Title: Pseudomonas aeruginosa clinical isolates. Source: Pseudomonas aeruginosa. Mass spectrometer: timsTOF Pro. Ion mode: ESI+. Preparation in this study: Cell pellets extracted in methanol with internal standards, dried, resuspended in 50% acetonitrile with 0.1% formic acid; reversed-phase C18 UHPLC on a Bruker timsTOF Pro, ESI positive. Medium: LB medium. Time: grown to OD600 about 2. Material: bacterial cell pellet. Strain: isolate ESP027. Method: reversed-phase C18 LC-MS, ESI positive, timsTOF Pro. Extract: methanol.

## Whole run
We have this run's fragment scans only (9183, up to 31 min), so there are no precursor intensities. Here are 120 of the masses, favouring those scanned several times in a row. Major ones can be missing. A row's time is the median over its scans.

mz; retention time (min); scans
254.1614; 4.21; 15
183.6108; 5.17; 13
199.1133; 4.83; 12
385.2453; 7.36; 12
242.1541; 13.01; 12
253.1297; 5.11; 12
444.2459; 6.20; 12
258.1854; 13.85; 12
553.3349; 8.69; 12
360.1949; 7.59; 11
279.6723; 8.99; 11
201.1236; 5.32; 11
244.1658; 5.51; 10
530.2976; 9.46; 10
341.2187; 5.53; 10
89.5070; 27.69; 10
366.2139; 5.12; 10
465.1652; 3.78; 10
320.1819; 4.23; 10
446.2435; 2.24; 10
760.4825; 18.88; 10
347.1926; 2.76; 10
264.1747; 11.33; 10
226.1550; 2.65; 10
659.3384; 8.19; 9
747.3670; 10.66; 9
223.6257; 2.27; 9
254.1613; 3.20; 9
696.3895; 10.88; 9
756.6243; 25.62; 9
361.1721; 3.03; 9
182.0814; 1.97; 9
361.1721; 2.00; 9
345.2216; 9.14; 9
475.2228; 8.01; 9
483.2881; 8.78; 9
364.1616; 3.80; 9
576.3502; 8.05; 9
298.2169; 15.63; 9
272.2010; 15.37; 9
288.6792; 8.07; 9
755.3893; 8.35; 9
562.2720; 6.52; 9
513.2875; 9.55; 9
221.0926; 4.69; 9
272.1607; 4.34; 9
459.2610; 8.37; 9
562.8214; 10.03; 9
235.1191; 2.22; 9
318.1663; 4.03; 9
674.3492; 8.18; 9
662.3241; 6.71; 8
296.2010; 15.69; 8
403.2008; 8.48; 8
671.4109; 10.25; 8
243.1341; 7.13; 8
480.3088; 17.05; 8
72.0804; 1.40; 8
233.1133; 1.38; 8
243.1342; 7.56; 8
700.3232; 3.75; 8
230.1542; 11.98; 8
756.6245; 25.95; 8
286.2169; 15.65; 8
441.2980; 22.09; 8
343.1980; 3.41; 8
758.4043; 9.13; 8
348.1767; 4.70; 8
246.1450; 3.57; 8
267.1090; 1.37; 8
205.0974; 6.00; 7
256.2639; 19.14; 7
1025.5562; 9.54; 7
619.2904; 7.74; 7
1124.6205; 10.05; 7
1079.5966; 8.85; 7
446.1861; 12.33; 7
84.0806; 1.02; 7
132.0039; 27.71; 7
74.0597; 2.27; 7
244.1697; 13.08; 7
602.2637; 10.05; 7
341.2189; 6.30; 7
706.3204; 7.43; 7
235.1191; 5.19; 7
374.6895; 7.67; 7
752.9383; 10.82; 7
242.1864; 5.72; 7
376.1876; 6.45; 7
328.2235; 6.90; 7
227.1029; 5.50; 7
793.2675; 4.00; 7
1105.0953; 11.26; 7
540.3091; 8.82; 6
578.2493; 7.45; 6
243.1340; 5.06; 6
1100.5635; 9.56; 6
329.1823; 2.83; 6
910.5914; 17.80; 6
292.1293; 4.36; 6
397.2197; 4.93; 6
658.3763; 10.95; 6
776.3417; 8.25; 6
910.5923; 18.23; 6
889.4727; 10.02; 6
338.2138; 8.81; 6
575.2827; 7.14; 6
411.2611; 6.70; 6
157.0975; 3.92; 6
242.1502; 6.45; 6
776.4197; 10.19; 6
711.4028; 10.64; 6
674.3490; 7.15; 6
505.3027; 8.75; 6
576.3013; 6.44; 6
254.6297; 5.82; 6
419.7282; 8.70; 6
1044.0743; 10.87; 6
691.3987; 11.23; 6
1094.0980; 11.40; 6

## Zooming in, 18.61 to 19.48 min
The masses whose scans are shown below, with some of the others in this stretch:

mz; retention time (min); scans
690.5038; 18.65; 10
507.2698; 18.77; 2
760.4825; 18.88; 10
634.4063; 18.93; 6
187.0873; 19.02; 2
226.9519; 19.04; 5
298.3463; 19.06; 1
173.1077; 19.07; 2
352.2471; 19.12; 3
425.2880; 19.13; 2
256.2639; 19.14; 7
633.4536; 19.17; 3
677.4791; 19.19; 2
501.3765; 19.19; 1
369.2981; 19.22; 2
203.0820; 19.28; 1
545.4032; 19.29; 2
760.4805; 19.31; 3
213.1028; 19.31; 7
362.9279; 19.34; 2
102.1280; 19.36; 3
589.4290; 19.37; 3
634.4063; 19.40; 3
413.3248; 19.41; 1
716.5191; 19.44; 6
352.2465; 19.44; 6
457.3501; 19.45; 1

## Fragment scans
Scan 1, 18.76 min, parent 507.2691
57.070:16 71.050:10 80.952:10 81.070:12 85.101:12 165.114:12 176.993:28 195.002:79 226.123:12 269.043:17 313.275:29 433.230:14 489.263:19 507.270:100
Tentatively the lipid LPG 16:0 (C22H45O9P, [M+Na]+).
Peak formulas, by exact mass: 57.070 C4H9+; 71.050 C4H7O+; 81.070 C6H9+; 85.101 C6H13+; 176.993 C3H7NaO5P+; 195.002 C3H9NaO6P+; 313.275 C19H37O3+; 507.270 C22H45NaO9P+ precursor

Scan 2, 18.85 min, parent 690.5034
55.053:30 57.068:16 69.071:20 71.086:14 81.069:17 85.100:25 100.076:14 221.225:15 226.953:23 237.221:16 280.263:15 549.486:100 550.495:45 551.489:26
Neutral losses: C2H8NO4P to 549.486. By mass alone: 100.076 C5H10NO+, 71.086 C5H11+.

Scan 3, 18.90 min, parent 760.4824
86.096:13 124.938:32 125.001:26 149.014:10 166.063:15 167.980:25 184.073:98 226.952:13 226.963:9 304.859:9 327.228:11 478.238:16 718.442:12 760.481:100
By mass alone: 86.096 C5H12N+.

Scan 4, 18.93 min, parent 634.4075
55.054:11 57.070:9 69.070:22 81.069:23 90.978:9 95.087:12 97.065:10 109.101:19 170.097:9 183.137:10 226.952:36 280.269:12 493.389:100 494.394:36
Ion formula probably C32H61NO9P+. Likely class: Glycerophospholipids.
Peak formulas, by exact mass: 55.054 C4H7+; 57.070 C4H9+; 69.070 C5H9+; 81.069 C6H9+; 95.087 C7H11+; 97.065 C6H9O+; 109.101 C8H13+; 170.097 C12H12N+; 493.389 C30H53O5+

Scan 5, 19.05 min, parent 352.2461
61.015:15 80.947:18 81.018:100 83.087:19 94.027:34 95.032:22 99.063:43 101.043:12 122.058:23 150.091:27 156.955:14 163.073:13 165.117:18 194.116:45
Ion formula probably C18H35NNaO4+.
Peak formulas, by exact mass: 94.027 C3H5NNaO+; 122.058 C5H9NNaO+; 150.091 C9H12NO+; 163.073 C8H12NaO2+; 194.116 C9H17NNaO2+

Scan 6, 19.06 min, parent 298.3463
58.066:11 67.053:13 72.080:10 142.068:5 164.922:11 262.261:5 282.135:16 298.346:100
Ion formula probably C20H44N+. A better scan would help confirm this.

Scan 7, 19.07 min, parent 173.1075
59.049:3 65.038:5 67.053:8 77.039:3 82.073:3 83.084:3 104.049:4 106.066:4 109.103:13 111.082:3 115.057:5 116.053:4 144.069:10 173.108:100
Ion formula probably C11H13N2+.

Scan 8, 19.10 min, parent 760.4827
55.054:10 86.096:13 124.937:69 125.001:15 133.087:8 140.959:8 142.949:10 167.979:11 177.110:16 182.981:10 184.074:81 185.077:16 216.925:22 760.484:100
By mass alone: 86.096 C5H12N+.

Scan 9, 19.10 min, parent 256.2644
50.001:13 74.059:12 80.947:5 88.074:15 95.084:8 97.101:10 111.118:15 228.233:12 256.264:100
Ion formula probably C16H34NO+. A better scan would help confirm this.
Peak formulas, by exact mass: 74.059 C3H8NO+; 97.101 C7H13+; 111.118 C8H15+; 228.233 C14H30NO+ (C2H4 lost); 256.264 C16H34NO+ precursor

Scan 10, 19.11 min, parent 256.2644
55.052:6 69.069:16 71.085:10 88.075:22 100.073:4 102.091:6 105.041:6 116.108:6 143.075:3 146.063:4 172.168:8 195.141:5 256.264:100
Ion C16H34NO+, likely [M+H]+ of C16H33NO; structure open.
Structure candidates for C16H33NO [M+H]+, most likely first: Palmitamide, CCCCCCCCCCCCCCCC(N)=O (29%); not listed (71%)
Peak formulas, by exact mass: 69.069 C5H9+; 88.075 C4H10NO+; 102.091 C5H12NO+; 116.108 C6H14NO+; 256.264 C16H34NO+ precursor

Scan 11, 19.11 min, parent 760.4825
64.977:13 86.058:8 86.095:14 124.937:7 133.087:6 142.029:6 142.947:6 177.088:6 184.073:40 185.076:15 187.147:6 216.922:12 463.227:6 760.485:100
By mass alone: 133.087 C6H13O3+.

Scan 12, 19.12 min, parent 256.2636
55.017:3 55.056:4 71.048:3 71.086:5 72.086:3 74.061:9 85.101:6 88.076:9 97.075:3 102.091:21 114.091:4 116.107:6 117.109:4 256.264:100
Tentatively Palmitamide, CCCCCCCCCCCCCCCC(N)=O or a related isomer (C16H33NO, [M+H]+).
Structure candidates for C16H33NO [M+H]+, most likely first: Palmitamide, CCCCCCCCCCCCCCCC(N)=O (39%); not listed (61%)
Peak formulas, by exact mass: 55.017 C3H3O+; 71.048 C4H7O+; 71.086 C5H11+; 74.061 C3H8NO+; 85.101 C6H13+; 88.076 C4H10NO+; 102.091 C5H12NO+; 114.091 C6H12NO+; 116.107 C6H14NO+; 256.264 C16H34NO+ precursor

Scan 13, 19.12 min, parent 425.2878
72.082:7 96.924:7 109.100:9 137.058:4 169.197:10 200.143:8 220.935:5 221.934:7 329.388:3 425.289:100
Ion formula probably C22H42NaO6+.

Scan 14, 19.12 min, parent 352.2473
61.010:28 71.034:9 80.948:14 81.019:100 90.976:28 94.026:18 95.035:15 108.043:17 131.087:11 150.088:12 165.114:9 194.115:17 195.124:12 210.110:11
Ion C18H35NNaO4+, likely [M+Na]+ of C18H35NO4; structure open.
Structure candidates for C18H35NO4 [M+Na]+, most likely first: CCCCCCCCC1OOC(CCCCCCCC(N)=O)O1 (in silico) (19%); not listed (81%)
Peak formulas, by exact mass: 94.026 C3H5NNaO+; 95.035 C2H7O4+; 108.043 C4H7NNaO+; 194.115 C9H17NNaO2+; 210.110 C9H17NNaO3+

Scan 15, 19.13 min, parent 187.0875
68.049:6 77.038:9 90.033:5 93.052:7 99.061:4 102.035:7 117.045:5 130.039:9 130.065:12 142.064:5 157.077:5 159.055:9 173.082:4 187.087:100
Tentatively Deoxyvasicinone, O=c1c2ccccc2nc2n1CCC2 or a related isomer (C11H10N2O, [M+H]+). A better scan would help confirm this.
Structure candidates for C11H10N2O [M+H]+, most likely first: Deoxyvasicinone, O=c1c2ccccc2nc2n1CCC2 (35%); not listed (65%)
Peak formulas, by exact mass: 68.049 C4H6N+; 77.038 C6H5+; 102.035 C7H4N+ (C4H7NO lost); 117.045 C7H5N2+ (C4H6O lost); 130.065 C9H8N+ (C2H3NO lost); 142.064 C10H8N+ (CH3NO lost); 157.077 C10H9N2+ (CH2O lost); 159.055 C9H7N2O+ (C2H4 lost); 187.087 C11H11N2O+ precursor

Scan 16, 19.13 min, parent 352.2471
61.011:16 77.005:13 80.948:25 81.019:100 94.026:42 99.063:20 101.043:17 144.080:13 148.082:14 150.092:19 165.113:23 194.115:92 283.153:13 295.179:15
Ion formula probably C18H35NNaO4+.
Structure candidates for C18H35NO4 [M+Na]+, most likely first: CCCCCCCCC1OOC(CCCCCCCC(N)=O)O1 (in silico) (14%); not listed (86%)
Peak formulas, by exact mass: 94.026 C3H5NNaO+; 150.092 C9H12NO+; 165.113 C7H17O4+; 194.115 C9H17NNaO2+

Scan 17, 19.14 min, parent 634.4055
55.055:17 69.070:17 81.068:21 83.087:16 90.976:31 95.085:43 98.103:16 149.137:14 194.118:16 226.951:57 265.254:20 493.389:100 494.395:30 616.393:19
Ion formula probably C32H61NO9P+.
Peak formulas, by exact mass: 55.055 C4H7+; 69.070 C5H9+; 95.085 C7H11+; 194.118 C11H16NO2+; 265.254 C18H33O+; 493.389 C30H53O5+

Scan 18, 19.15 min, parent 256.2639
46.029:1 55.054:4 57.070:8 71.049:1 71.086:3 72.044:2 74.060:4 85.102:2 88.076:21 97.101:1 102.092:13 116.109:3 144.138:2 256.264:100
Likely Palmitamide, CCCCCCCCCCCCCCCC(N)=O or a close isomer (C16H33NO, [M+H]+). Likely class: Fatty Acyls.
Peak formulas, by exact mass: 46.029 CH4NO+; 55.054 C4H7+; 57.070 C4H9+; 71.049 C4H7O+; 71.086 C5H11+; 72.044 C3H6NO+; 74.060 C3H8NO+; 85.102 C6H13+; 88.076 C4H10NO+; 97.101 C7H13+; 102.092 C5H12NO+; 144.138 C8H18NO+; 256.264 C16H34NO+ precursor

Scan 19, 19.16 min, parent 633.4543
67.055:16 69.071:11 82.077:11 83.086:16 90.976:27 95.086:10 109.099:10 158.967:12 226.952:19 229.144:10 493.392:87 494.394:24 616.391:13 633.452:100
By mass alone: 95.086 C7H11+, 67.055 C5H7+.

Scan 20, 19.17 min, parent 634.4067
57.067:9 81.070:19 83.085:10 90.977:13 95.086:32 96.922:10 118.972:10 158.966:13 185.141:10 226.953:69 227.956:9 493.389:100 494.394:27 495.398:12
Ion formula probably C32H61NO9P+. Likely class: Glycerophospholipids.
Peak formulas, by exact mass: 81.070 C6H9+; 83.085 C6H11+; 95.086 C7H11+; 493.389 C30H53O5+

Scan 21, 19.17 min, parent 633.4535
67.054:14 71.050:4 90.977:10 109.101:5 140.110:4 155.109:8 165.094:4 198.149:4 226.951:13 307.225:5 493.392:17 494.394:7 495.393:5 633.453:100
By mass alone: 109.101 C8H13+, 71.050 C4H7O+.

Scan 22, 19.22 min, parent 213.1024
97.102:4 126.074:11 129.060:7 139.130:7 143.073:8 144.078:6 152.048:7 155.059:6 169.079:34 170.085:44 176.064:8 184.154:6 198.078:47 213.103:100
Tentatively Harmine, COc1ccc2c(c1)[nH]c1c(C)nccc12 (C13H12N2O, [M+H]+). A better scan would help confirm this.
Structure candidates for C13H12N2O [M+H]+, most likely first: Harmine, COc1ccc2c(c1)[nH]c1c(C)nccc12 (63%); 4-Methoxy-1-methyl-9h-pyrido[3,4-b]indole, COc1cnc(C)c2[nH]c3ccccc3c12 (11%); 6-Methoxyharman, COc1ccc2[nH]c3c(C)nccc3c2c1 (7%); not listed (19%)
Peak formulas, by exact mass: 143.073 C10H9N+•; 170.085 C11H10N2+•; 198.078 C12H10N2O+•; 213.103 C13H13N2O+ precursor

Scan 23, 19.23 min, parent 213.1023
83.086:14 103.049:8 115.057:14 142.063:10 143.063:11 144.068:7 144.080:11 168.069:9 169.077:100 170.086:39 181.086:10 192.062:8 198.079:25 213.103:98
Ion C13H13N2O+, likely [M+H]+ of C13H12N2O; structure open. A better scan would help confirm this.
Structure candidates for C13H12N2O [M+H]+, most likely first: Harmine, COc1ccc2c(c1)[nH]c1c(C)nccc12 (31%); 6-Methoxyharman, COc1ccc2[nH]c3c(C)nccc3c2c1 (10%); not listed (59%)
Peak formulas, by exact mass: 144.080 C10H10N+ (C3H3NO lost); 169.077 C11H9N2+ (C2H4O lost); 198.079 C12H10N2O+•; 213.103 C13H13N2O+ precursor

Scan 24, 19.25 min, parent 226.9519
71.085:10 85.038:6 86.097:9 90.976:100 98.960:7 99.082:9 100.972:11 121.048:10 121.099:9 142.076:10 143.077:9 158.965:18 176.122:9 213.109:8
Not annotated.

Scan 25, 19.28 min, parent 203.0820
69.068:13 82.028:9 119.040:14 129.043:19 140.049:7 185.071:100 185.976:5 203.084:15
[M+H]+ of C11H10N2O2, probably Vasicinone, O=c1c2ccccc2nc2n1CCC2O. Likely class: Diazanaphthalenes. A better scan would help confirm this.
Structure candidates for C11H10N2O2 [M+H]+, most likely first: Vasicinone, O=c1c2ccccc2nc2n1CCC2O (81%); not listed (19%)
Peak formulas, by exact mass: 140.049 C10H6N+ (CH5NO2 lost); 185.071 C11H9N2O+ (H2O lost)

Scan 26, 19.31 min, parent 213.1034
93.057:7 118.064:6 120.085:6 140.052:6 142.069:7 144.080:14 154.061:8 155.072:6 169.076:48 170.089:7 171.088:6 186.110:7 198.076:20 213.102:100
Ion formula probably C13H13N2O+. A better scan would help confirm this.

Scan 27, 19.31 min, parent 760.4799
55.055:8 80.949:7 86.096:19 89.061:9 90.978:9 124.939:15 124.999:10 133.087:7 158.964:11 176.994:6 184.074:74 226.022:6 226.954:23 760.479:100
By mass alone: 86.096 C5H12N+.

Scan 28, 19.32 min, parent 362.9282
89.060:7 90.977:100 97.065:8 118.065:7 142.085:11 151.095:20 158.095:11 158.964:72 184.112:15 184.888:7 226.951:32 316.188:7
Likely salt cluster ion.

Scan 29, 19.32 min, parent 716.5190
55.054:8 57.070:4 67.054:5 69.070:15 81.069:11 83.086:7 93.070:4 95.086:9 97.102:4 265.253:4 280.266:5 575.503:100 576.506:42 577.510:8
By mass alone: 95.086 C7H11+, 83.086 C6H11+, 81.069 C6H9+, 69.070 C5H9+, 55.054 C4H7+.

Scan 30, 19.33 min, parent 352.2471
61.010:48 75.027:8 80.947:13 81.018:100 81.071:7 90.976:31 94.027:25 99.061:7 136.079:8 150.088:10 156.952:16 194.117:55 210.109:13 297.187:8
Ion formula probably C18H35NNaO4+. A better scan would help confirm this.

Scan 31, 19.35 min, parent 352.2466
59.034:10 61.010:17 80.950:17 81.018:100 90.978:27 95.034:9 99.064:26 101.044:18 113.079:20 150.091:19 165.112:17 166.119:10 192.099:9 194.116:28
Ion formula probably C18H35NNaO4+.
Structure candidates for C18H35NO4 [M+Na]+, most likely first: CCCCCCCCC1OOC(CCCCCCCC(N)=O)O1 (in silico) (14%); not listed (86%)
Peak formulas, by exact mass: 95.034 C2H7O4+; 150.091 C9H12NO+; 165.112 C7H17O4+; 192.099 C9H15NNaO2+; 194.116 C9H17NNaO2+

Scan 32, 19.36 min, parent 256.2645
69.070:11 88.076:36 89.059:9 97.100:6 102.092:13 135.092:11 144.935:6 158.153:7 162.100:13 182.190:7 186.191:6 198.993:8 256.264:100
Ion C16H34NO+, likely [M+H]+ of C16H33NO; structure open.
Peak formulas, by exact mass: 69.070 C5H9+; 88.076 C4H10NO+; 102.092 C5H12NO+; 182.190 C12H24N+ (C4H10O lost); 256.264 C16H34NO+ precursor

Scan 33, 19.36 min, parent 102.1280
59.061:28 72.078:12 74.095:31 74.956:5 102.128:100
Ion formula probably C6H16N+.

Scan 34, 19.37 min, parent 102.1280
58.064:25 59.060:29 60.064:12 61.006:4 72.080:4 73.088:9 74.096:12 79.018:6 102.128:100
Ion formula C6H16N+; adduct and structure open. A better scan would help confirm this.

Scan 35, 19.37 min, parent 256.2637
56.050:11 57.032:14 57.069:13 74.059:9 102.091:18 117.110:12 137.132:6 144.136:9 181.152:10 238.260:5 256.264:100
Ion C16H34NO+, likely [M+H]+ of C16H33NO; structure open.

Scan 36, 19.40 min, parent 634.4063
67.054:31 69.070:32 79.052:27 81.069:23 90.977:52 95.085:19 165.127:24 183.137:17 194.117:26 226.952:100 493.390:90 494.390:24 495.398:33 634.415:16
Ion formula probably C32H61NO9P+. A better scan would help confirm this.

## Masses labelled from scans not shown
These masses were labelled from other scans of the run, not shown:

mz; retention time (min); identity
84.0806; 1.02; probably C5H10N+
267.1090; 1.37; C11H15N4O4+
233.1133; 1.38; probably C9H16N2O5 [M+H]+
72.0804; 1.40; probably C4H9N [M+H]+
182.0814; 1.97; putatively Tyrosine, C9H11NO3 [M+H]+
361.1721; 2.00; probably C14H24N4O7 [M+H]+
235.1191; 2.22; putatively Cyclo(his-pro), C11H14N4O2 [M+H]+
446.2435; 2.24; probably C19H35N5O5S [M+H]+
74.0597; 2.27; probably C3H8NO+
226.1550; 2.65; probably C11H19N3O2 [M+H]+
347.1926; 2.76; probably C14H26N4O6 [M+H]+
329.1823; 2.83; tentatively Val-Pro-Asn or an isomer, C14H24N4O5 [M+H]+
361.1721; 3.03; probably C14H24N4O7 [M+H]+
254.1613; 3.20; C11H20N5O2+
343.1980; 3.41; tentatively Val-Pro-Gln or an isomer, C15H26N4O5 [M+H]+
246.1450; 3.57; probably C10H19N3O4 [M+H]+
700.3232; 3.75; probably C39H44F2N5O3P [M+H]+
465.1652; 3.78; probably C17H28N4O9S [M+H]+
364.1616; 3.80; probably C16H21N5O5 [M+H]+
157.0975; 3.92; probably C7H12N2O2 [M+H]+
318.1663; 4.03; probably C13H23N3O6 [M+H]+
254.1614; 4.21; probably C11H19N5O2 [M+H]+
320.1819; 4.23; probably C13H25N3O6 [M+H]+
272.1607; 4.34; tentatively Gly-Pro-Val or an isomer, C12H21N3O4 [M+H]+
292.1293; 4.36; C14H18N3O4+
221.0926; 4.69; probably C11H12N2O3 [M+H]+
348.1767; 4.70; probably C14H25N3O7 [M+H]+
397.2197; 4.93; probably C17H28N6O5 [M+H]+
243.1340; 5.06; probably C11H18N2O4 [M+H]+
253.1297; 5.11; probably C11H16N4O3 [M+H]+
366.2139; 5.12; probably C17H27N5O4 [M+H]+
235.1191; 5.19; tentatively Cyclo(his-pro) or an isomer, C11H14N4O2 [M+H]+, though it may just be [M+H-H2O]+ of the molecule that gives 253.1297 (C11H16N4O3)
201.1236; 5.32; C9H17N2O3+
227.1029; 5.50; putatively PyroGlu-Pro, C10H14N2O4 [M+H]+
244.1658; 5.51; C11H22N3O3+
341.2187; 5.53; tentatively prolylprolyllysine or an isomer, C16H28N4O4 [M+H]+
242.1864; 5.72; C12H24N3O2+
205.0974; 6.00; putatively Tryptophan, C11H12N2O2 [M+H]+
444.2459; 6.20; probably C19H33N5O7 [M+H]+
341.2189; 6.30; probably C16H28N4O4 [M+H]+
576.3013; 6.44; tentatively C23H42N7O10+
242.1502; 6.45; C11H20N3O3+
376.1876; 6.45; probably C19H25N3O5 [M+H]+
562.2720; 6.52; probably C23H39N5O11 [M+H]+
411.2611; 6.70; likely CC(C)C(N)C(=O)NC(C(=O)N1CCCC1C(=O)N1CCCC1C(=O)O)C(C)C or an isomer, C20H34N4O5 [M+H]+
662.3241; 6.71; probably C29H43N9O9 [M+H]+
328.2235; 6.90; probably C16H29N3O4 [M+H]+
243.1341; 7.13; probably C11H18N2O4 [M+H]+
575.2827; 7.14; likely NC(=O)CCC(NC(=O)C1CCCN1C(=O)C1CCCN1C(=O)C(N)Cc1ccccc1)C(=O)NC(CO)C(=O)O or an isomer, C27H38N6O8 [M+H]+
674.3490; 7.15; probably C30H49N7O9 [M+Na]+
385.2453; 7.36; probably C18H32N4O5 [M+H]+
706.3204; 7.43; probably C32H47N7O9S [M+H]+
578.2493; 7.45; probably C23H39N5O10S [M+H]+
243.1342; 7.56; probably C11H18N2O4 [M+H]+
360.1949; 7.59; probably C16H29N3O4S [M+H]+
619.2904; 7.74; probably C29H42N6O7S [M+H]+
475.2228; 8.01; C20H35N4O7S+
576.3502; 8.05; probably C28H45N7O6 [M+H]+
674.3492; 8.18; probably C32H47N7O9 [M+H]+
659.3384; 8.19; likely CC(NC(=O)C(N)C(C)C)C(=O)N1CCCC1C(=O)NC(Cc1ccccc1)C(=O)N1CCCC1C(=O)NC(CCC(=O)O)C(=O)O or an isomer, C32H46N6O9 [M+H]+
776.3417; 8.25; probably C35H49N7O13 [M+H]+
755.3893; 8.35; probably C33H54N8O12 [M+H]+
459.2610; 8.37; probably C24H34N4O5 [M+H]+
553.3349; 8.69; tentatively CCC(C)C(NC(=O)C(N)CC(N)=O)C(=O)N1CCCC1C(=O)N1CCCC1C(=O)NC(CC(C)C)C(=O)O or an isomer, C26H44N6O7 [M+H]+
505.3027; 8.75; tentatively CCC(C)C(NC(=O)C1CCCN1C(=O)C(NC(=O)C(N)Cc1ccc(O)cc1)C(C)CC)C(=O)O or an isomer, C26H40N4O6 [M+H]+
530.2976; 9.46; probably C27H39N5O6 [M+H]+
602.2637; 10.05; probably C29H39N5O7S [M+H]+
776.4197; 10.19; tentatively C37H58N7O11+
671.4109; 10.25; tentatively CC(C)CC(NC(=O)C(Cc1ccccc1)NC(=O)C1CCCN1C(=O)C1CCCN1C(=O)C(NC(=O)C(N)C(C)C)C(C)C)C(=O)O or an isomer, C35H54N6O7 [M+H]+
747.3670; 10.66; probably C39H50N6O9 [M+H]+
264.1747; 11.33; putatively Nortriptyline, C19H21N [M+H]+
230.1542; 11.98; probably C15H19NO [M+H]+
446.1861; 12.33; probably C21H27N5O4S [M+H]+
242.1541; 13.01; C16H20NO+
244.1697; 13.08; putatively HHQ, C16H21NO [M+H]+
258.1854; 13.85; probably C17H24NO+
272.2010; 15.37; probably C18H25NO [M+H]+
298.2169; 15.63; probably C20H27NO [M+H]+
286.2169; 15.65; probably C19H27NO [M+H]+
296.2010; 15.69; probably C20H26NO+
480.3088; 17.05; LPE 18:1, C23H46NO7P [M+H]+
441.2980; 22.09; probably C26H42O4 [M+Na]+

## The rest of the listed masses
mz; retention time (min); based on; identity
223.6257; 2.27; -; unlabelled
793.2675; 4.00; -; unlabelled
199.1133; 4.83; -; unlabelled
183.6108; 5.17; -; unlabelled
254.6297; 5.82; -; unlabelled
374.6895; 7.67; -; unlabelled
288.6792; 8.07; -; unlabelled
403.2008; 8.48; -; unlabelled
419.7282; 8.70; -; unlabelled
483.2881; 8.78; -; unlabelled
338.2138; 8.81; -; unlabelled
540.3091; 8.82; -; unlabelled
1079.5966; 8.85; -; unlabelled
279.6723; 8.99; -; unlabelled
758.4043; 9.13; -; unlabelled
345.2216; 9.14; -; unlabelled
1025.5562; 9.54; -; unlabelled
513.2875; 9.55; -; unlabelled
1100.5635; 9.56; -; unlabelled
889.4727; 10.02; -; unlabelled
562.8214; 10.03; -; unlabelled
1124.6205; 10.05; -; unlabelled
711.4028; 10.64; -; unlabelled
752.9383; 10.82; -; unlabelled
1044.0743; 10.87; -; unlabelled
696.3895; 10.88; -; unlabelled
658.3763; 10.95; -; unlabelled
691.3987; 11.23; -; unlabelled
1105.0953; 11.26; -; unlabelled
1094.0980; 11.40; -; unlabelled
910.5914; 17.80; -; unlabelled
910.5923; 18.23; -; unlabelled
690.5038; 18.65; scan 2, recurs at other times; unlabelled (perhaps background, or a peak's tail)
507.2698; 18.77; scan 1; tentatively LPG 16:0, C22H45O9P [M+Na]+
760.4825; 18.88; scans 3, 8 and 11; unlabelled
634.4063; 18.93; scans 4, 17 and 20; tentatively C32H61NO9P+
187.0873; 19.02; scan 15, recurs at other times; tentatively Deoxyvasicinone or an isomer, C11H10N2O [M+H]+ (perhaps background, or a peak's tail)
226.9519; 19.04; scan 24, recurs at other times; unlabelled (perhaps background, or a peak's tail)
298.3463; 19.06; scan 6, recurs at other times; tentatively C20H44N+ (perhaps background, or a peak's tail)
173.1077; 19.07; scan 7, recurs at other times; tentatively C11H13N2+ (perhaps background, or a peak's tail)
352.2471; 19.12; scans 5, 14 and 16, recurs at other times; probably C18H35NO4 [M+Na]+ (perhaps background, or a peak's tail)
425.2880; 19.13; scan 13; tentatively C22H42NaO6+
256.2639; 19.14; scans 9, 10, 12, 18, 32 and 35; likely Palmitamide or an isomer, C16H33NO [M+H]+, usually a lab contaminant
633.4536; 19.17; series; likely a PEG-type polymer or detergent, in a series 44.026 Da apart in neutral mass
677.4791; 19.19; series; likely a PEG-type polymer or detergent, in a series 44.026 Da apart in neutral mass
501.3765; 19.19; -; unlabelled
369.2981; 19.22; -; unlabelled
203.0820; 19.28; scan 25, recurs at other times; likely Vasicinone, C11H10N2O2 [M+H]+ (perhaps background, or a peak's tail)
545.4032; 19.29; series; likely a PEG-type polymer or detergent, in a series 44.026 Da apart in neutral mass
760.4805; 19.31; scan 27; unlabelled
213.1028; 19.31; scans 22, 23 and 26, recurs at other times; tentatively Harmine, C13H12N2O [M+H]+ (perhaps background, or a peak's tail)
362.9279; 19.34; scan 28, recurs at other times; probably a salt cluster ion (perhaps background, or a peak's tail)
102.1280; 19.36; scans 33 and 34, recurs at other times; tentatively C6H16N+ (perhaps background, or a peak's tail)
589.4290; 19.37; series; likely a PEG-type polymer or detergent, in a series 44.026 Da apart in neutral mass
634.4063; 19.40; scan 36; tentatively C32H61NO9P+
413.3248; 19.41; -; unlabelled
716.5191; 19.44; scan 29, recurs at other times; unlabelled (perhaps background, or a peak's tail)
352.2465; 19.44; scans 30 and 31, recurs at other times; tentatively C18H35NNaO4+ (perhaps background, or a peak's tail)
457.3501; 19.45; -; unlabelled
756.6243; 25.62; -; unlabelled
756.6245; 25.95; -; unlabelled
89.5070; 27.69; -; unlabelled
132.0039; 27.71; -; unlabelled